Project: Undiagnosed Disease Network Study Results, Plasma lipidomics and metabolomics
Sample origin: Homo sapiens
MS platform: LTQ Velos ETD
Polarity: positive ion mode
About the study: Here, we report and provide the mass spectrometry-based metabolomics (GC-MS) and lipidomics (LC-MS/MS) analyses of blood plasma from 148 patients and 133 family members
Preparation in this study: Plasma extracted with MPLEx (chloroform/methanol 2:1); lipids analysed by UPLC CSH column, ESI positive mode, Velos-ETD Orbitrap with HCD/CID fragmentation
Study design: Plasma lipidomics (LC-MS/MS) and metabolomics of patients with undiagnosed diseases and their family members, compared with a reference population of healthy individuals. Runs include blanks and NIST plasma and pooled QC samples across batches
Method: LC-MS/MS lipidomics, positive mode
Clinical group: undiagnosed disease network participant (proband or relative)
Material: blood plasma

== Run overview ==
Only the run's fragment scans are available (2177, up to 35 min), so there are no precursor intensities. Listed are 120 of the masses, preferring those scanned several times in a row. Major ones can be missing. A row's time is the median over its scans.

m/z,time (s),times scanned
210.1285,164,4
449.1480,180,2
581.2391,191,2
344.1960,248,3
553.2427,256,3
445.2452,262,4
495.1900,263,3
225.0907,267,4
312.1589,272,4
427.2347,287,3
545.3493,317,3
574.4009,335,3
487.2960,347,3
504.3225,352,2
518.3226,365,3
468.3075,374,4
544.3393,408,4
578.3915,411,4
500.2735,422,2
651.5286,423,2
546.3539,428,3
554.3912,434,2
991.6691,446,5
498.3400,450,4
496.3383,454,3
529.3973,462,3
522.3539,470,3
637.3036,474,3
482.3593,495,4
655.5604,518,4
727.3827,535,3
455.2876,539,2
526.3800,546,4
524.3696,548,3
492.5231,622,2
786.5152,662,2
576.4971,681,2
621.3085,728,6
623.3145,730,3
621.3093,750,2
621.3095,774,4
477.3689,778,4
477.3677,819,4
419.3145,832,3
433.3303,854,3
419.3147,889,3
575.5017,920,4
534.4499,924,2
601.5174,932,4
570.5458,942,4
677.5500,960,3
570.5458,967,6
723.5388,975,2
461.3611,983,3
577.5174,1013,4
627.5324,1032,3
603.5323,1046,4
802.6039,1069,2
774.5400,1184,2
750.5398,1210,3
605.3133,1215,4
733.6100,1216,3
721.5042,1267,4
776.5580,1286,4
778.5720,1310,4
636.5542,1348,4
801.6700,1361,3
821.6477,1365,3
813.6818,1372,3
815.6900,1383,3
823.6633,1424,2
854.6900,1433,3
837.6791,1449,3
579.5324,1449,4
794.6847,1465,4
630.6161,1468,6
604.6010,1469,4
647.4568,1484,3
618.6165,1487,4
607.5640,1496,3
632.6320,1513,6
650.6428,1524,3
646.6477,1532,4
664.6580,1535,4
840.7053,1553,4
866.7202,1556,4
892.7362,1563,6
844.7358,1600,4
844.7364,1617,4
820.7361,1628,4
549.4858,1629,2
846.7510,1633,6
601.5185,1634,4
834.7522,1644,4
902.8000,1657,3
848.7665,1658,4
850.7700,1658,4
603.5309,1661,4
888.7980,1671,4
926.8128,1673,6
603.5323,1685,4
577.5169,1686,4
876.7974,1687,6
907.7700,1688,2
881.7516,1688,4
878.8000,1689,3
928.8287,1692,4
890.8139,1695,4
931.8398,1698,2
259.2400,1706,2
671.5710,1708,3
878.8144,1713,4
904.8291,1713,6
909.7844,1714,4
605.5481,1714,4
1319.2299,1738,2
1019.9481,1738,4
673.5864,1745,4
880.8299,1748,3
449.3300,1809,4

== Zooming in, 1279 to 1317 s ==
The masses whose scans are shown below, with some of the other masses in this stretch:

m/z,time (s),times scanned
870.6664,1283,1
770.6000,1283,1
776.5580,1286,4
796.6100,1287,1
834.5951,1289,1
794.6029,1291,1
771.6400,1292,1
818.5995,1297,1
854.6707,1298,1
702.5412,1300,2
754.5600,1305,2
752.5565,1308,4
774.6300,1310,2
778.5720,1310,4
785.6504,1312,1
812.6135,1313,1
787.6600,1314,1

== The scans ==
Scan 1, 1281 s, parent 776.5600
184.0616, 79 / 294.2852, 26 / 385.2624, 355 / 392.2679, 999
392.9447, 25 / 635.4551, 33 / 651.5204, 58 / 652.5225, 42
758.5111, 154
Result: Ion formula probably C45H79NO7P+. A better scan would help confirm this. (p = 0.74)

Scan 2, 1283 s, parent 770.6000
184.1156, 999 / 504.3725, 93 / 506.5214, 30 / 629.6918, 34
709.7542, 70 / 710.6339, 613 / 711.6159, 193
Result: Ion formula probably C44H85NO7P+. A better scan would help confirm this. Some main peaks are unassigned, so the spectrum may be mixed.

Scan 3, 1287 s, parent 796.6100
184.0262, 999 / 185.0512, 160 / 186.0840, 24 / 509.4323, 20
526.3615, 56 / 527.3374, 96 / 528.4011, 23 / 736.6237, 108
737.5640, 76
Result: Ion formula probably C46H85NO7P+. What was isolated is the M+2 isotope of that ion.

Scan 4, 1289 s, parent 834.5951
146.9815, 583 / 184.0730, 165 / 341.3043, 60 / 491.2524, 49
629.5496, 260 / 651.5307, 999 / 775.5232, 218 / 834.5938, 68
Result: Ion formula probably C46H86NNaO8P+. (p = 0.59).
Annotated peaks:
- 146.9815 C2H5NaO4P+
- 341.3043 C21H41O3+
- 491.2524 C25H41NaO6P+
- 775.5232 C43H77NaO8P+
- 834.5938 C46H86NNaO8P+ (precursor)

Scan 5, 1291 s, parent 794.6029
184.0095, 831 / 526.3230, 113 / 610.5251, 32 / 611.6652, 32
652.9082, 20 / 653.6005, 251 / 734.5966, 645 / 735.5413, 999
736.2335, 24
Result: Ion formula probably C46H85NO7P+. Some main peaks are unassigned, so the spectrum may be mixed.

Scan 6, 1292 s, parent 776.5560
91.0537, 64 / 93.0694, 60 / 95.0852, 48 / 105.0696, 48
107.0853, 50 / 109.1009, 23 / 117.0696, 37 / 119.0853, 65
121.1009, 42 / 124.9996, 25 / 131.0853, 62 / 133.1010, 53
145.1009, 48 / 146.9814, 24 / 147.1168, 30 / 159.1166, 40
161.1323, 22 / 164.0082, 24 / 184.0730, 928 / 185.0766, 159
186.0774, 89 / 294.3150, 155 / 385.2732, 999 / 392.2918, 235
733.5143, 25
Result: Ion formula C45H79NO7P+; adduct and structure open. (p = 0.99).
Annotated peaks:
- 91.0537 C7H7+
- 93.0694 C7H9+
- 95.0852 C7H11+
- 105.0696 C8H9+
- 107.0853 C8H11+
- 119.0853 C9H11+
- 121.1009 C9H13+
- 131.0853 C10H11+
- 133.1010 C10H13+
- 145.1009 C11H13+
- 184.0730 C5H15NO4P+
- 294.3150 C20H40N+
- 385.2732 C25H37O3+
- 392.2918 C20H43NO4P+

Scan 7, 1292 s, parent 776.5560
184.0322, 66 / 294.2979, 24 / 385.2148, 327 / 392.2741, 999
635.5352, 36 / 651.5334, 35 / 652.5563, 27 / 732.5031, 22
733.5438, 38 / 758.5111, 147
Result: Ion formula probably C45H79NO7P+. A better scan would help confirm this.

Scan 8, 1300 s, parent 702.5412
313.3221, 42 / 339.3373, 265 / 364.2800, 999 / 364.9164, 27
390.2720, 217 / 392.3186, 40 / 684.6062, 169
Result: Ion formula probably C39H77NO7P+. A better scan would help confirm this.

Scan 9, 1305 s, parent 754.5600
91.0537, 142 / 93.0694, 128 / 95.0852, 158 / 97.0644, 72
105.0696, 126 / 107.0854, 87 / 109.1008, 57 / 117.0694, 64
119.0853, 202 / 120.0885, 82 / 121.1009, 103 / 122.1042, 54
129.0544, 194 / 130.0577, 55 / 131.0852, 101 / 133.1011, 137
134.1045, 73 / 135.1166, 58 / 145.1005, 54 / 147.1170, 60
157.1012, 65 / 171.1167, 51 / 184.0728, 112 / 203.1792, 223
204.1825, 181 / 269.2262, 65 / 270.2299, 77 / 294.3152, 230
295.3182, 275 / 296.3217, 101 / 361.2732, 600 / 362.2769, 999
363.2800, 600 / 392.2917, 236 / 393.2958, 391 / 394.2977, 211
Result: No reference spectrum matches. Formula: undetermined. Fragments with one fitting formula: 171.1167 C13H15+, 157.1012 C12H13+, 147.1170 C11H15+, 145.1005 C11H13+, 135.1166 C10H15+, 133.1011 C10H13+, 131.0852 C10H11+, 129.0544 C6H9O3+, 121.1009 C9H13+, 119.0853 C9H11+, 117.0694 C9H9+, 109.1008 C8H13+, 107.0854 C8H11+, 105.0696 C8H9+, 97.0644 C6H9O+, 95.0852 C7H11+, 93.0694 C7H9+, 91.0537 C7H7+.

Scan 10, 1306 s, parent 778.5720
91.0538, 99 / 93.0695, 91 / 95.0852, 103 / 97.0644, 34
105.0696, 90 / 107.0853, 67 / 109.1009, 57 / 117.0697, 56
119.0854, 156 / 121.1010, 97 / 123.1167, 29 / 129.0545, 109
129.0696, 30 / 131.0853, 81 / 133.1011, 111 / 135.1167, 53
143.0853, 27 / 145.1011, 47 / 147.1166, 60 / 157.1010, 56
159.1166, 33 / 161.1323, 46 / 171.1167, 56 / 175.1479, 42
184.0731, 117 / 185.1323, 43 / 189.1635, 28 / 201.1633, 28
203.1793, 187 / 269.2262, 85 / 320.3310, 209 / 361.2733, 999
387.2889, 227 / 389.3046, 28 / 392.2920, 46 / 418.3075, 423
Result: Ion formula C45H81NO7P+; adduct and structure open. (p = 1.00).
Annotated peaks:
- 91.0538 C7H7+
- 93.0695 C7H9+
- 95.0852 C7H11+
- 105.0696 C8H9+
- 107.0853 C8H11+
- 109.1009 C8H13+
- 117.0697 C9H9+
- 119.0854 C9H11+
- 121.1010 C9H13+
- 129.0545 C6H9O3+
- 131.0853 C10H11+
- 133.1011 C10H13+
- 135.1167 C10H15+
- 145.1011 C11H13+
- 147.1166 C11H15+
- 157.1010 C12H13+
- 161.1323 C12H17+
- 171.1167 C13H15+
- 175.1479 C13H19+
- 184.0731 C5H15NO4P+
- 185.1323 C14H17+
- 203.1793 C15H23+
- 269.2262 C20H29+
- 320.3310 C22H42N+
- 361.2733 C23H37O3+
- 387.2889 C25H39O3+
- 392.2920 C20H43NO4P+
- 418.3075 C22H45NO4P+

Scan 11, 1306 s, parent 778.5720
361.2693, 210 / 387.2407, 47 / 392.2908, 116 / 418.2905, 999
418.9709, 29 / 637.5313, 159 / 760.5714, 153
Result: Ion formula C45H81NO7P+; adduct and structure open. A better scan would help confirm this.

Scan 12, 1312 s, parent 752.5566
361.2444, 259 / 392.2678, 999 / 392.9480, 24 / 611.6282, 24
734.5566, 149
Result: Ion formula probably C43H79NO7P+. (p = 0.65)

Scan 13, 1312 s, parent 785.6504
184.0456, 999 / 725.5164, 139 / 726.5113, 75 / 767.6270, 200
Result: Ion formula probably C45H90N2O6P+. A better scan would help confirm this. Some main peaks are unassigned, so the spectrum may be mixed.

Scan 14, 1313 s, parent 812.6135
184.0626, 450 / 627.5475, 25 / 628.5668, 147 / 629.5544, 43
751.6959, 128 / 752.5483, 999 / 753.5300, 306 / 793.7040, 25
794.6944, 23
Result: Ion formula C46H87NO8P+; adduct and structure open. A better scan would help confirm this. Some main peaks are unassigned, so the spectrum may be mixed.

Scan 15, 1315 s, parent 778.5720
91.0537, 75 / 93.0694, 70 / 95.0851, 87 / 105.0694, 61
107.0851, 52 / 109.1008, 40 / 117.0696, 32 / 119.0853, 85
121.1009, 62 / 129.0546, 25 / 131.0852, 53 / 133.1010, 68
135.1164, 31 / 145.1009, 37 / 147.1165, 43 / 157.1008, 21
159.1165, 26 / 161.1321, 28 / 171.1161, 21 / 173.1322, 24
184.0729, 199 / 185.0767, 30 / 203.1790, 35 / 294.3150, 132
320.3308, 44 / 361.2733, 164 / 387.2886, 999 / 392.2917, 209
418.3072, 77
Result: Ion formula C45H81NO7P+; adduct and structure open. (p = 1.00).
Annotated peaks:
- 91.0537 C7H7+
- 93.0694 C7H9+
- 95.0851 C7H11+
- 105.0694 C8H9+
- 107.0851 C8H11+
- 109.1008 C8H13+
- 119.0853 C9H11+
- 121.1009 C9H13+
- 131.0852 C10H11+
- 133.1010 C10H13+
- 147.1165 C11H15+
- 184.0729 C5H15NO4P+
- 294.3150 C20H40N+
- 320.3308 C22H42N+
- 361.2733 C23H37O3+
- 387.2886 C25H39O3+
- 392.2917 C20H43NO4P+
- 418.3072 C22H45NO4P+

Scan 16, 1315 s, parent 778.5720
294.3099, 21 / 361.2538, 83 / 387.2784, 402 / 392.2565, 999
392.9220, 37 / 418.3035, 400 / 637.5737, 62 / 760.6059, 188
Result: Ion formula C45H81NO7P+; adduct and structure open. A better scan would help confirm this. (p = 0.97)

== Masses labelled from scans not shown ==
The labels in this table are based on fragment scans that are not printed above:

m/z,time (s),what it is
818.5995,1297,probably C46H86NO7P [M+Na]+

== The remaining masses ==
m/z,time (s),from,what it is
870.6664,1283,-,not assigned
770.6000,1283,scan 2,tentatively C44H85NO7P+ (the spectrum may be mixed)
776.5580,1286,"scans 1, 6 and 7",tentatively C45H79NO7P+
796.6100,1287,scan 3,perhaps an isotope peak of C46H85NO7P+
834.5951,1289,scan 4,tentatively C46H86NNaO8P+
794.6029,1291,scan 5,tentatively C46H85NO7P+ (the spectrum may be mixed)
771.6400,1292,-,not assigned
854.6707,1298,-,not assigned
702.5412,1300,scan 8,tentatively C39H77NO7P+
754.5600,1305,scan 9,not assigned
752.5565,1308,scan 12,tentatively C43H79NO7P+
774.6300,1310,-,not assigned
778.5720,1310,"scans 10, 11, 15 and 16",C45H81NO7P+
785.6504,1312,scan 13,tentatively C45H90N2O6P+ (the spectrum may be mixed)
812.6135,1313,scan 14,probably C46H87NO8P+ (the spectrum may be mixed)
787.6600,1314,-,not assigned